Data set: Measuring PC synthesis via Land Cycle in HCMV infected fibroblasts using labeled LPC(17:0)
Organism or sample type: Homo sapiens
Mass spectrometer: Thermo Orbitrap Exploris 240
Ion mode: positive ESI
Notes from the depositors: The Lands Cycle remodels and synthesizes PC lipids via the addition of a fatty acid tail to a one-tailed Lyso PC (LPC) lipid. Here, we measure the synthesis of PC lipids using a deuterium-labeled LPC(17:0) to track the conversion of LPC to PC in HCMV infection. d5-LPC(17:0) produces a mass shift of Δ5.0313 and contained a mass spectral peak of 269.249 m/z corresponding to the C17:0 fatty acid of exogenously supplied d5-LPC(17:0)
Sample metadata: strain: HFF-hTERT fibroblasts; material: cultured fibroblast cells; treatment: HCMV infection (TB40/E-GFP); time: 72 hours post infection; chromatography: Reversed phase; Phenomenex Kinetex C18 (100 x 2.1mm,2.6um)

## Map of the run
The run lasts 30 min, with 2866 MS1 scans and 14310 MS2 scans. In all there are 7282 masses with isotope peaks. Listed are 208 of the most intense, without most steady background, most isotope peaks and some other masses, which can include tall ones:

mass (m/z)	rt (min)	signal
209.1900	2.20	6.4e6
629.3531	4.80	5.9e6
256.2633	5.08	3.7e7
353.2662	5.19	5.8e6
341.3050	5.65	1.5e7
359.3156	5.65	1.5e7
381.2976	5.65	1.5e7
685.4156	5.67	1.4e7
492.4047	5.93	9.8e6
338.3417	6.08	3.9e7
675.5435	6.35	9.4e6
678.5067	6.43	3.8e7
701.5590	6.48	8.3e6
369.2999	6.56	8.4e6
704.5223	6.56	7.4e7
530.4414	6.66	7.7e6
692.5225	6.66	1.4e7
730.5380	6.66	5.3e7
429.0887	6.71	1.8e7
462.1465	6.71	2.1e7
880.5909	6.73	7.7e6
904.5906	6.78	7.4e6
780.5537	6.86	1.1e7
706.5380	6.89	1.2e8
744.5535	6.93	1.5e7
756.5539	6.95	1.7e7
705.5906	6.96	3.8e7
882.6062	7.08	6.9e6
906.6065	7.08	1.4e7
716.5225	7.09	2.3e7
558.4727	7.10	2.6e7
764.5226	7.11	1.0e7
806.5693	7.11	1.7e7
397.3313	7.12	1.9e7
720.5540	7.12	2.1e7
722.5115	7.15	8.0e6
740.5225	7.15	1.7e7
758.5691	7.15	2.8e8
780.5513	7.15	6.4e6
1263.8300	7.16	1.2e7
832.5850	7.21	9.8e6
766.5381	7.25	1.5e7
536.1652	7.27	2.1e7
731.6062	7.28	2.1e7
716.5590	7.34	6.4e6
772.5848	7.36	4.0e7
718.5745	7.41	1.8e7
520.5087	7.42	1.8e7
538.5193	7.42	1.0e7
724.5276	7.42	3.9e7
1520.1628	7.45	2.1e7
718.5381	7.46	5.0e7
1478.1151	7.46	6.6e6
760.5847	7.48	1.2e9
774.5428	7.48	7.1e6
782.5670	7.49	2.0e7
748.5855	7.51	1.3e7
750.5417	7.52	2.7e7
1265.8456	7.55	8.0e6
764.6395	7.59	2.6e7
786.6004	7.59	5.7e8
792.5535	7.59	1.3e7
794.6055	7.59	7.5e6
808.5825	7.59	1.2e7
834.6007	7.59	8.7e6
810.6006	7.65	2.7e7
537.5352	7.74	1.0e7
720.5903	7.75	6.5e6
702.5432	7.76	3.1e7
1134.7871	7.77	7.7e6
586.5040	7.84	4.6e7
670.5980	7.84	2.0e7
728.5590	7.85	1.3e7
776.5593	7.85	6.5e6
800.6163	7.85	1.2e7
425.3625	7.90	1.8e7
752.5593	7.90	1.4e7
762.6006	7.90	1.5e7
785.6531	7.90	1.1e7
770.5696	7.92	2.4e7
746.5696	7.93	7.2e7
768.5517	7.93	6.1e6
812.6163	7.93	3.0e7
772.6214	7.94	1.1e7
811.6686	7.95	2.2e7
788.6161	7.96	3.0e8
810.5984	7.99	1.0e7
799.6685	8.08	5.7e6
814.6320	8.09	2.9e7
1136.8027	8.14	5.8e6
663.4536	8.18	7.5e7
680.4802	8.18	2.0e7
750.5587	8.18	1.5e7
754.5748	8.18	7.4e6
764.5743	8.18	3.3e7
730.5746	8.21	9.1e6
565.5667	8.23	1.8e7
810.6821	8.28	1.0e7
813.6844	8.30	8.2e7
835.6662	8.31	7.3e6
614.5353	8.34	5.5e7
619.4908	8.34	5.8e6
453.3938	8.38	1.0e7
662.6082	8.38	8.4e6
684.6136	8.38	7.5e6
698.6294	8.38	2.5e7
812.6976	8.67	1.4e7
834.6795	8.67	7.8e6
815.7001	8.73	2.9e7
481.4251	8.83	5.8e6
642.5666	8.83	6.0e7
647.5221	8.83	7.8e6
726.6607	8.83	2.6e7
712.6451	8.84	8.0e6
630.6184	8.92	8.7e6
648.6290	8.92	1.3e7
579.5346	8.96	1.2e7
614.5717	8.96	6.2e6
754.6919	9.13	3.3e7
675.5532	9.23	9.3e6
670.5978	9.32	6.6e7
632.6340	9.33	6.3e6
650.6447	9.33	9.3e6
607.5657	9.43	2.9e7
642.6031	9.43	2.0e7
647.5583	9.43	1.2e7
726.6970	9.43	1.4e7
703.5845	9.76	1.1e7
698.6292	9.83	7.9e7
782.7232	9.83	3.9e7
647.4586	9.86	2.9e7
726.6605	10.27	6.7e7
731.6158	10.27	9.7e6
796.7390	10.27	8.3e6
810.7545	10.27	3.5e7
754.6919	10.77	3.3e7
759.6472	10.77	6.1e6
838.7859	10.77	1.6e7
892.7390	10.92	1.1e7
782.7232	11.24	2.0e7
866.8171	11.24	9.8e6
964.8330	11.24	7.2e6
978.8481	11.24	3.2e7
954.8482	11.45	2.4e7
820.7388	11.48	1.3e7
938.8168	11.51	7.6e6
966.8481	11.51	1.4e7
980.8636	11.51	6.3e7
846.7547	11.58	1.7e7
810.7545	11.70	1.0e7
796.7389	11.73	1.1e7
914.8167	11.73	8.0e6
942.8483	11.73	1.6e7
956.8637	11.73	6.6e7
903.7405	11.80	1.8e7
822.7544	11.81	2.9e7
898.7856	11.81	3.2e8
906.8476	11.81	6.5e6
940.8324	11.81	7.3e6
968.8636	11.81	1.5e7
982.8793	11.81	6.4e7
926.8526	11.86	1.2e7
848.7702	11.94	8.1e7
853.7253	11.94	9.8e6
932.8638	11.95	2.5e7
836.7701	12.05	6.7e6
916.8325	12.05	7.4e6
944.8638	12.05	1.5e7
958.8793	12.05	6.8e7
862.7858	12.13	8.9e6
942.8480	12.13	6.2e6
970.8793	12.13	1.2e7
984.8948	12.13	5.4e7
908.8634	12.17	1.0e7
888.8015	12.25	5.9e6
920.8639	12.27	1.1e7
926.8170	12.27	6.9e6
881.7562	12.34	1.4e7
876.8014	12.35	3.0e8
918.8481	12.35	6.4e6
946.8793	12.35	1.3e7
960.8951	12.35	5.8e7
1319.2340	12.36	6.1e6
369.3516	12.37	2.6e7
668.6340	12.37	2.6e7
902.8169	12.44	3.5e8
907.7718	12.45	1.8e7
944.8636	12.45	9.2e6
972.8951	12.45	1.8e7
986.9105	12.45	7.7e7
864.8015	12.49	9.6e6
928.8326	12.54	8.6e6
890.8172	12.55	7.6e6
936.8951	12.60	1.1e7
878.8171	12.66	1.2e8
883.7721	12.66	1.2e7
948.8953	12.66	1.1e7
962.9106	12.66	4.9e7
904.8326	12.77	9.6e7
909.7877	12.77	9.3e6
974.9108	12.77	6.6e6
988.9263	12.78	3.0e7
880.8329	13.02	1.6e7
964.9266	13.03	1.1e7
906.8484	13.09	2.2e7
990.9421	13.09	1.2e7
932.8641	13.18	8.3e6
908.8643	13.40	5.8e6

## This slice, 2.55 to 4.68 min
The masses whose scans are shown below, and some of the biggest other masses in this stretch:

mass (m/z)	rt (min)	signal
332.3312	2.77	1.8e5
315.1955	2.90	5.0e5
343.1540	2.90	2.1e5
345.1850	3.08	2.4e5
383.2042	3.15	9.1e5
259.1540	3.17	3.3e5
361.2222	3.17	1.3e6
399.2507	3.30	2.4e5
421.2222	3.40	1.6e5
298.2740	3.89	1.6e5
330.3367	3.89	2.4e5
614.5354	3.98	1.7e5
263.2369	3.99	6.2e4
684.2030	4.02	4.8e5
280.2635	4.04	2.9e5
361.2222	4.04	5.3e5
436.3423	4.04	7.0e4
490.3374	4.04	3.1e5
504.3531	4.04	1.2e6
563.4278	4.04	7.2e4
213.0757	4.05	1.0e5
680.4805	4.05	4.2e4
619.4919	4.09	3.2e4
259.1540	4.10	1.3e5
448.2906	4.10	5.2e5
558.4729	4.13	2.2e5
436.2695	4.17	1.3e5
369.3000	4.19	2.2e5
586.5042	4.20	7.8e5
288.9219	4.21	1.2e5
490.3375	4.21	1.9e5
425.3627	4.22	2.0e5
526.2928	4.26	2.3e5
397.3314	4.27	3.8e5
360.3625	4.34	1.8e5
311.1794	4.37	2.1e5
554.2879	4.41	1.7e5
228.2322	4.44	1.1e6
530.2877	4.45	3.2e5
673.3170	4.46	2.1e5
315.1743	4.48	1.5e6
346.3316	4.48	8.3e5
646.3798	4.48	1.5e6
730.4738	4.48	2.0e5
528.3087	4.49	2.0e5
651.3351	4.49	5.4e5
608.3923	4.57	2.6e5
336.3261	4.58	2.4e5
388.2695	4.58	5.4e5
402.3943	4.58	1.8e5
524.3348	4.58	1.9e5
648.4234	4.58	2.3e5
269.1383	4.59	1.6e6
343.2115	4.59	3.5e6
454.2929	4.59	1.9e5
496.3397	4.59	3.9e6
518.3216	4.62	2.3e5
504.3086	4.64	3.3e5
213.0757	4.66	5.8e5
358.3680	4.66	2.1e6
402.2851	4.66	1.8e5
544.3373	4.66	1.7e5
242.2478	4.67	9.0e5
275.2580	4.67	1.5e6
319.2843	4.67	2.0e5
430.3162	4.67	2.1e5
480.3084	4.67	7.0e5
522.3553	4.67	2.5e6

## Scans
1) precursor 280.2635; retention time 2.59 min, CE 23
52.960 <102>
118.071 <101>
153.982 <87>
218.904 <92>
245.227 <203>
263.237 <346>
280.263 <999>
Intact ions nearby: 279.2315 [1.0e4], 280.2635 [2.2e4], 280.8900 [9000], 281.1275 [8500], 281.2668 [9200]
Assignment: Composition C18H34NO+; not identified further.
Assigned peaks: m/z 245.227 C18H29+ (loss of H2O + NH3); m/z 263.237 C18H31O+ (loss of NH3); m/z 280.263 C18H34NO+ precursor

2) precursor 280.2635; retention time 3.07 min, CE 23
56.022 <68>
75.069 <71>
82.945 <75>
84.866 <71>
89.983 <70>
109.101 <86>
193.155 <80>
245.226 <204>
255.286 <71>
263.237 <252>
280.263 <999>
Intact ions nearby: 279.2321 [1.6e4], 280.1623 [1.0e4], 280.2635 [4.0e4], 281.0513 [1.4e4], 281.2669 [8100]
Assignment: Composition C18H34NO+; not identified further. Likely class: Fatty Acyls. Possibly formed in the source.
Assigned peaks: m/z 109.101 C8H13+; m/z 245.226 C18H29+ (loss of H2O + NH3); m/z 263.237 C18H31O+ (loss of NH3); m/z 280.263 C18H34NO+ precursor

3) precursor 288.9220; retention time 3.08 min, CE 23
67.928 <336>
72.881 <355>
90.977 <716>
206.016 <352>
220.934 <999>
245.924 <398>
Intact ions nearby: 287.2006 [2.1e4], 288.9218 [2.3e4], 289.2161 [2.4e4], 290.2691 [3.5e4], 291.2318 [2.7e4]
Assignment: Likely inorganic or metal-containing ion. The spectrum may be mixed.

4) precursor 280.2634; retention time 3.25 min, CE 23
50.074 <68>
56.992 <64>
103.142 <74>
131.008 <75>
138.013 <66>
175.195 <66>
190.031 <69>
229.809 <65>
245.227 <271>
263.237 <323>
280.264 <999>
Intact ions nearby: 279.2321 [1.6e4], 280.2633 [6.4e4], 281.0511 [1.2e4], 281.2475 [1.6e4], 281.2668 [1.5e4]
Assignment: Composition C18H34NO+; not identified further.
Assigned peaks: m/z 245.227 C18H29+ (loss of H2O + NH3); m/z 263.237 C18H31O+ (loss of NH3); m/z 280.264 C18H34NO+ precursor

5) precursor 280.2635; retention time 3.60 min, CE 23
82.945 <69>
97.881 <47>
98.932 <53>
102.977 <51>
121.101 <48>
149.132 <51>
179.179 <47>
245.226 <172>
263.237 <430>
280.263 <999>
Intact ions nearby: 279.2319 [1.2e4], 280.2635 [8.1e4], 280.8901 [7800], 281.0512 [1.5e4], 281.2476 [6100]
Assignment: Composition C18H34NO+; not identified further. Possibly formed in the source.
Assigned peaks: m/z 121.101 C9H13+; m/z 149.132 C11H17+; m/z 179.179 C13H23+; m/z 245.226 C18H29+ (loss of H2O + NH3); m/z 263.237 C18H31O+ (loss of NH3); m/z 280.263 C18H34NO+ precursor

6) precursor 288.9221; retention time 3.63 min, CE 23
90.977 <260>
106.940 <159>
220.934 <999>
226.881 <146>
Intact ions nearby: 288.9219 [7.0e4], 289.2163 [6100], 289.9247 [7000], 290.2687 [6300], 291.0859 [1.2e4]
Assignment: Likely inorganic or metal-containing ion.

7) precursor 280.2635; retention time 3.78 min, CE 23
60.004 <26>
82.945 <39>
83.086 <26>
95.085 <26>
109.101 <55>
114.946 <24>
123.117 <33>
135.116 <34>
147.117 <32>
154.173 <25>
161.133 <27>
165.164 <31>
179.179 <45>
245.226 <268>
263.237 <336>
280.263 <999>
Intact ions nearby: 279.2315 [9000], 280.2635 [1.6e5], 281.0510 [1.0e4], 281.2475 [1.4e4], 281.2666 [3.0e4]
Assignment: Composition C18H34NO+; not identified further.
Assigned peaks: m/z 83.086 C6H11+; m/z 95.085 C7H11+; m/z 109.101 C8H13+; m/z 123.117 C9H15+; m/z 135.116 C10H15+; m/z 147.117 C11H15+; m/z 165.164 C12H21+; m/z 179.179 C13H23+; m/z 245.226 C18H29+ (loss of H2O + NH3); m/z 263.237 C18H31O+ (loss of NH3); m/z 280.263 C18H34NO+ precursor

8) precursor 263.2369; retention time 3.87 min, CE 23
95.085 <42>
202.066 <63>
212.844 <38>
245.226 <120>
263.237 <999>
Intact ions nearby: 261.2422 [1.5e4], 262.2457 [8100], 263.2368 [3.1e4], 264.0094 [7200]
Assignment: This mass peaks at the same time as that of scan 1, whose fragments include this mass, so it may be a piece broken off in the ion source. Without that clue: Composition C18H31O+; not identified further.
Chance of each structure for C18H30O [M+H]+: CCCCC1=CCCC2(C)CCC3CC12OC3(C)C, p=0.26; tetracyclo[8.7.1.02,7.011,15]octadecan-5-ol, OC1CCC2C(CCC3CC2CCC2CCCC23)C1, p=0.03; other, p=0.71
Assigned peaks: m/z 95.085 C7H11+; m/z 245.226 C18H29+ (loss of H2O); m/z 263.237 C18H31O+ precursor

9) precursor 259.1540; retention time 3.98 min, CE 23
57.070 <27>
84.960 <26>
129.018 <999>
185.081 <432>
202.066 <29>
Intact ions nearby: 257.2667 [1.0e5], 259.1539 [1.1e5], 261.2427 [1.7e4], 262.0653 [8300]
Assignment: C13H23O5+; most likely C13H22O5 as [M+H]+. No structure assigned.
Chance of each structure for C13H22O5 [M+H]+: dibutyl 3-oxopentanedioate, CCCCOC(=O)CC(=O)CC(=O)OCCCC, p=0.08; dibutyl 2-acetylpropanedioate, CCCCOC(=O)C(C(C)=O)C(=O)OCCCC, p=0.04; other, p=0.88
Assigned peaks: m/z 129.018 C5H5O4+; m/z 185.081 C9H13O4+ (loss of C4H10O)

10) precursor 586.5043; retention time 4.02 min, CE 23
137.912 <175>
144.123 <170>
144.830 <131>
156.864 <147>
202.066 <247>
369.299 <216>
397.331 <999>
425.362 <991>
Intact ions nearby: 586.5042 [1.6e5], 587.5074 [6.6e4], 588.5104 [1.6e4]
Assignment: C34H68NO6+; most likely C34H64O6 as [M+NH4]+. No structure assigned. Likely class: Glycerolipids.
Assigned peaks: m/z 369.299 C22H41O4+; m/z 397.331 C24H45O4+; m/z 425.362 C26H49O4+

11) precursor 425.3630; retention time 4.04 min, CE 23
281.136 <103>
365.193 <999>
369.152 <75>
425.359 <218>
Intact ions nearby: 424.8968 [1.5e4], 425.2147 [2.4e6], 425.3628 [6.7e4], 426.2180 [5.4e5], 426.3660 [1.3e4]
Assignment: Composition C26H49O4+; not identified further. Possibly formed in the source. The spectrum may be mixed.

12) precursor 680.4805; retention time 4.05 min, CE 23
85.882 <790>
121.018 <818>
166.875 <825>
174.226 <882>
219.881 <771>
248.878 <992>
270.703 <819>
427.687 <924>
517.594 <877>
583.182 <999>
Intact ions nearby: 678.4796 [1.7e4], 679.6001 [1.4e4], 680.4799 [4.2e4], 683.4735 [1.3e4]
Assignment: Composition C42H67NO4P+; not identified further. This ion alone may not settle the call. Some main peaks are unassigned, so the spectrum may be mixed.

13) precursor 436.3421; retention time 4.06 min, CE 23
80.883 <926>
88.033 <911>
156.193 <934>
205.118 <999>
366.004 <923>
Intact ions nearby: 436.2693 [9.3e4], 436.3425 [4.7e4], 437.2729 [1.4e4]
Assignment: Best ion formula, uncertain: C26H46NO4+. Some main peaks are unassigned, so the spectrum may be mixed. The spectrum may be mixed.

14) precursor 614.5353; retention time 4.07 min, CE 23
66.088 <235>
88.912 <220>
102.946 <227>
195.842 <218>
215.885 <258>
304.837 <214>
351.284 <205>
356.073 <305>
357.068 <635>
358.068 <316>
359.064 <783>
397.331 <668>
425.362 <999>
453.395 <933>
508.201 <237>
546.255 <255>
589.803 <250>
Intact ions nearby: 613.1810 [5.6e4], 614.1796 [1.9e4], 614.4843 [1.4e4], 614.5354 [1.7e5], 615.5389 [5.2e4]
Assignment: Best ion formula, uncertain: C36H72NO6+.

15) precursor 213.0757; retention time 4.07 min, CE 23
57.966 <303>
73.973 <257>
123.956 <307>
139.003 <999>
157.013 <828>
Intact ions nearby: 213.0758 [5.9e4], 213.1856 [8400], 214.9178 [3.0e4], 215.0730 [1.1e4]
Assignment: Composition C10H13O5+; not identified further. Likely class: Furans.
Assigned peaks: m/z 157.013 C6H5O5+ (loss of C4H8)

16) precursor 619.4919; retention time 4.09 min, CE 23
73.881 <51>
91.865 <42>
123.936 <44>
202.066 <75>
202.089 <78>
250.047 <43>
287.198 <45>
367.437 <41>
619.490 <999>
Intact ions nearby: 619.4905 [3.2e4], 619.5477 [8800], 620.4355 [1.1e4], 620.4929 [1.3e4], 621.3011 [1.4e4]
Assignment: Best ion formula, uncertain: C36H68NaO6+. This ion alone may not settle the call.

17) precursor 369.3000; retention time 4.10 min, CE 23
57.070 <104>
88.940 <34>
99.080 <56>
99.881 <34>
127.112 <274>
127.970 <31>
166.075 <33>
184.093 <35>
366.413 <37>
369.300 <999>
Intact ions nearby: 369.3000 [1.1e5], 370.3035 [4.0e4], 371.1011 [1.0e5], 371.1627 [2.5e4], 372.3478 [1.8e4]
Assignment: Best ion formula, uncertain: C22H41O4+. Possibly formed in the source.
Assigned peaks: m/z 57.070 C4H9+; m/z 99.080 C6H11O+; m/z 127.112 C8H15O+; m/z 369.300 C22H41O4+ precursor

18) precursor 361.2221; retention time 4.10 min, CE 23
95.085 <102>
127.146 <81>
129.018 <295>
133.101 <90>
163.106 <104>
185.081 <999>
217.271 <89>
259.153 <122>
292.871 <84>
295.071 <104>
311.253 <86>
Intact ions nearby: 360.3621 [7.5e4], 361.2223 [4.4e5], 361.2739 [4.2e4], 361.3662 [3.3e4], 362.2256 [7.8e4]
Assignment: [M+H]+ of C18H32O7; best candidate, uncertain: Tributyl citrate, CCCCOC(=O)CC(O)(CC(=O)OCCCC)C(=O)OCCCC. Likely class: Carboxylic acids and derivatives.
Chance of each structure for C18H32O7 [M+H]+: Tributyl citrate, CCCCOC(=O)CC(O)(CC(=O)OCCCC)C(=O)OCCCC, p=0.65; CCCCOC(=O)CC(O)(CC(=O)OCC(C)C)C(=O)OCCCC, p=0.11; tris(2-methylpropyl) 2-hydroxypropane-1,2,3-tricarboxylate, CC(C)COC(=O)CC(O)(CC(=O)OCC(C)C)C(=O)OCC(C)C, p=0.08; other, p=0.16
Assigned peaks: m/z 95.085 C7H11+; m/z 129.018 C5H5O4+; m/z 133.101 C10H13+; m/z 185.081 C9H13O4+; m/z 259.153 C13H23O5+

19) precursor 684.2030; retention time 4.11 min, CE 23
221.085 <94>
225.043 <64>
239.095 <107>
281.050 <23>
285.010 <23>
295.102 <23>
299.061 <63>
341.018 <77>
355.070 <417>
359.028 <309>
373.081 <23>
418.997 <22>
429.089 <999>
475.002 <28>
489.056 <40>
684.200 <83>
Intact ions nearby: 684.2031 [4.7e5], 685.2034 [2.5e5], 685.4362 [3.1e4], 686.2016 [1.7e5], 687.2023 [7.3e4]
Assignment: Likely siloxane background ion.

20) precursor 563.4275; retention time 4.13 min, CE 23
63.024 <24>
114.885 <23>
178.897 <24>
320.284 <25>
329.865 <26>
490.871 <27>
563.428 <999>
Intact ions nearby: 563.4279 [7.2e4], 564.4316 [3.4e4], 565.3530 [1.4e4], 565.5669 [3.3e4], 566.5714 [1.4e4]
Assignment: Best ion formula, uncertain: C32H60NaO6+. This ion alone may not settle the call.

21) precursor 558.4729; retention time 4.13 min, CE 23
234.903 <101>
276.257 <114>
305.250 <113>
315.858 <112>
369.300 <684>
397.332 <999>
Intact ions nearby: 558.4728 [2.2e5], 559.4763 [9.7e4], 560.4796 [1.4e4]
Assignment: Best ion formula, uncertain: C32H64NO6+.
Assigned peaks: m/z 369.300 C22H41O4+; m/z 397.332 C24H45O4+

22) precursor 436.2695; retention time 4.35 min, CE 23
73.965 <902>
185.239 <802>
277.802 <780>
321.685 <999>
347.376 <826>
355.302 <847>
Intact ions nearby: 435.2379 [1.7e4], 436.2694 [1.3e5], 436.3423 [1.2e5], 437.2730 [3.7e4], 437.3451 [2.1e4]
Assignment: Best ion formula, uncertain: C24H38NO6+. This scan alone may not settle the call. Some main peaks are unassigned, so the spectrum may be mixed.

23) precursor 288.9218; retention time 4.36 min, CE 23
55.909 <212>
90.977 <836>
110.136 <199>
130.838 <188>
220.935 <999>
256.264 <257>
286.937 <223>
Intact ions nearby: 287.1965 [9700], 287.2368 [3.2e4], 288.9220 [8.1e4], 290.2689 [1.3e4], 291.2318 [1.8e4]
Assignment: Likely inorganic or metal-containing ion.

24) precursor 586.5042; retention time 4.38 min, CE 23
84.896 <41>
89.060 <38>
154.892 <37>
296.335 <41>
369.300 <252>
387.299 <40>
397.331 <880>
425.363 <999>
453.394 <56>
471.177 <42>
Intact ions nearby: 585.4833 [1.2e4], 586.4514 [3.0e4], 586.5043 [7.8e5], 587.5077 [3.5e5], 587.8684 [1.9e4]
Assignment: C34H68NO6+; most likely C34H64O6 as [M+NH4]+. No structure assigned.
Assigned peaks: m/z 369.300 C22H41O4+; m/z 397.331 C24H45O4+; m/z 425.363 C26H49O4+; m/z 453.394 C28H53O4+

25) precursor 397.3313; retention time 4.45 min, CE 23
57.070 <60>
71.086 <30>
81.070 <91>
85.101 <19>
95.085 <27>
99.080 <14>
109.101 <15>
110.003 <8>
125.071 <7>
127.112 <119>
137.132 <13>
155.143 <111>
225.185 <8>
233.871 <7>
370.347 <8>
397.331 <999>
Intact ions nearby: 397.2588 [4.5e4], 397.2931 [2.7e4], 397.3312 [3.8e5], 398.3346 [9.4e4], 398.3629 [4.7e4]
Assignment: Composition C24H45O4+; not identified further. Likely class: Fatty Acyls. Possibly formed in the source.
Assigned peaks: m/z 57.070 C4H9+; m/z 71.086 C5H11+; m/z 81.070 C6H9+; m/z 85.101 C6H13+; m/z 95.085 C7H11+; m/z 99.080 C6H11O+; m/z 109.101 C8H13+; m/z 127.112 C8H15O+; m/z 137.132 C10H17+; m/z 155.143 C10H19O+; m/z 225.185 C14H25O2+; m/z 397.331 C24H45O4+ precursor

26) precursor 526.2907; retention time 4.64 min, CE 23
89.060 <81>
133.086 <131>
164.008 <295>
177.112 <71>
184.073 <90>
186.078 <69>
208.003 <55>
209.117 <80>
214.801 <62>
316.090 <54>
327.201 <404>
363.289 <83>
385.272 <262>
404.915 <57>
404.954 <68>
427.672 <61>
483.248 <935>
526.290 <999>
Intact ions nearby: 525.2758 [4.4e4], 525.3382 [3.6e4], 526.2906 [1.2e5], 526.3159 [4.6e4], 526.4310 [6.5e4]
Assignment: Best ion formula, uncertain: C25H46NNaO7P+. Likely class: Glycerophospholipids. The spectrum may be mixed.
Assigned peaks: m/z 164.008 C2H8NNaO4P+; m/z 209.117 C12H17O3+; m/z 363.289 C23H39O3+; m/z 483.248 C23H41NaO7P+ (loss of C2H5N); m/z 526.290 C25H46NNaO7P+ precursor

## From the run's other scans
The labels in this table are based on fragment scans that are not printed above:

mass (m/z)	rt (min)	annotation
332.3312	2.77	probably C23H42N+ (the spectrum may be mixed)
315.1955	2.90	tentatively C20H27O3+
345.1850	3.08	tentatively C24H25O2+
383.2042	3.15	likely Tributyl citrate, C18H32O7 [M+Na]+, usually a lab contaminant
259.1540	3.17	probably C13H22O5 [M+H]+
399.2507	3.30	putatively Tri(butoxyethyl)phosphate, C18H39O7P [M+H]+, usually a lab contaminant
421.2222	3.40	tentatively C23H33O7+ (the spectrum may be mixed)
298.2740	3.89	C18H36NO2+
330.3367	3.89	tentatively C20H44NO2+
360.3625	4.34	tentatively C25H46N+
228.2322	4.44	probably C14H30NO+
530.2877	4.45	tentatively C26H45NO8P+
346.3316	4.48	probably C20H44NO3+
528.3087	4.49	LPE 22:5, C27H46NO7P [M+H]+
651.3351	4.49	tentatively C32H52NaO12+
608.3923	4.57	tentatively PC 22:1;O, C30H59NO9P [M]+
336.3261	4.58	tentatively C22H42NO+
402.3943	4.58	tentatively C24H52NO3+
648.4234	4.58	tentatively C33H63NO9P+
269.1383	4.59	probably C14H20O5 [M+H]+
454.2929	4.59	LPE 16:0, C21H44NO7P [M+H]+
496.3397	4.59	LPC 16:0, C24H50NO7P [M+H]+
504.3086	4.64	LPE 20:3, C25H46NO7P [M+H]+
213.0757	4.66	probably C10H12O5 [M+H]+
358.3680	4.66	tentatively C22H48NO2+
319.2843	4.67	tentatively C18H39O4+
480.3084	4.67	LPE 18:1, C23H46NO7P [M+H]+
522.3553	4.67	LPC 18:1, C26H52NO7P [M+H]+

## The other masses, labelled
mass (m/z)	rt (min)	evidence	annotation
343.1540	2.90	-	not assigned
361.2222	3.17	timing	probably [M+H]+ of the molecule that gives 383.2042 (likely Tributyl citrate), usually a lab contaminant
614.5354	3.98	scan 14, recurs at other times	tentatively C36H72NO6+ (perhaps background, or a peak's tail)
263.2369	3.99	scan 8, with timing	C18H31O+, probably an in-source fragment of the molecule that gives 280.2635 (C18H34NO+)
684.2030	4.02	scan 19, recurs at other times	probably a siloxane background ion (perhaps background, or a peak's tail)
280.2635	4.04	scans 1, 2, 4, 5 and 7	C18H34NO+
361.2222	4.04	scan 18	tentatively Tributyl citrate, C18H32O7 [M+H]+, usually a lab contaminant
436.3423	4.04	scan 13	tentatively C26H46NO4+ (the spectrum may be mixed)
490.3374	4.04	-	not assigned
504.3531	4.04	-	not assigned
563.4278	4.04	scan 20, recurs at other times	tentatively C32H60NaO6+ (perhaps background, or a peak's tail)
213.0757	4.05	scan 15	C10H13O5+
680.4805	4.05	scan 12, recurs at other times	probably C42H67NO4P+ (the spectrum may be mixed) (perhaps background, or a peak's tail)
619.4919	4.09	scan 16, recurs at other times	tentatively C36H68NaO6+ (perhaps background, or a peak's tail)
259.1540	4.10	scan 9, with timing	C13H23O5+, probably an in-source fragment of the molecule that gives 361.2222 (tentatively Tributyl citrate), usually a lab contaminant
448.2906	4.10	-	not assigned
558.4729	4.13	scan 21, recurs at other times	tentatively C32H64NO6+ (perhaps background, or a peak's tail)
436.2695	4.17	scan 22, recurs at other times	tentatively C24H38NO6+ (the spectrum may be mixed) (perhaps background, or a peak's tail)
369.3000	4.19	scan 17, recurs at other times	tentatively C22H41O4+ (perhaps background, or a peak's tail)
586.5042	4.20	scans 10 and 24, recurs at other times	probably C34H64O6 [M+NH4]+ (perhaps background, or a peak's tail)
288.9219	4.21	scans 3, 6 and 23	probably an inorganic or metal-containing ion
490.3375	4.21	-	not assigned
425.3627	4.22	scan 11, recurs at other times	probably C26H49O4+ (the spectrum may be mixed) (perhaps background, or a peak's tail)
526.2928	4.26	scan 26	tentatively C25H46NNaO7P+ (the spectrum may be mixed)
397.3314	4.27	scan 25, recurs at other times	C24H45O4+ (perhaps background, or a peak's tail)
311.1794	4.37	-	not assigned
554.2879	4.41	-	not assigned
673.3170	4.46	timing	probably [M+2Na-H]+ of the molecule that gives 651.3351 (tentatively C32H52O12)
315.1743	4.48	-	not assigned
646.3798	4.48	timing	probably [M+NH4]+ of the molecule that gives 651.3351 (tentatively C32H52O12)
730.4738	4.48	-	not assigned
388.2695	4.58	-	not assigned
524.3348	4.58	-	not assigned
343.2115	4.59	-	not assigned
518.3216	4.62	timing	probably [M+Na]+ of the molecule that gives 496.3397 (LPC 16:0)
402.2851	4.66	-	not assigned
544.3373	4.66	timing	probably [M+Na]+ of the molecule that gives 522.3553 (LPC 18:1)
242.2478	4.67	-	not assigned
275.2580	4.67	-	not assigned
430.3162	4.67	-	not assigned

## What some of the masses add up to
- At 3.15 min, 2 masses probably come from one molecule, likely Tributyl citrate (C18H32O7), usually a lab contaminant: 383.2042 [M+Na]+ and 361.2222 [M+H]+.
- At 4.04 min, 2 masses probably come from one molecule, tentatively Tributyl citrate (C18H32O7), usually a lab contaminant: 361.2222 [M+H]+ and 259.1540 fragment.
- At 4.49 min, 3 masses probably come from one molecule, C32H52O12: 651.3351 [M+Na]+, 646.3798 [M+NH4]+ and 673.3170 [M+2Na-H]+.
- At 4.59 min, 2 masses probably come from one molecule, LPC 16:0 (C24H50NO7P): 496.3397 [M+H]+ and 518.3216 [M+Na]+.
- At 4.67 min, 2 masses probably come from one molecule, LPC 18:1 (C26H52NO7P): 522.3553 [M+H]+ and 544.3373 [M+Na]+.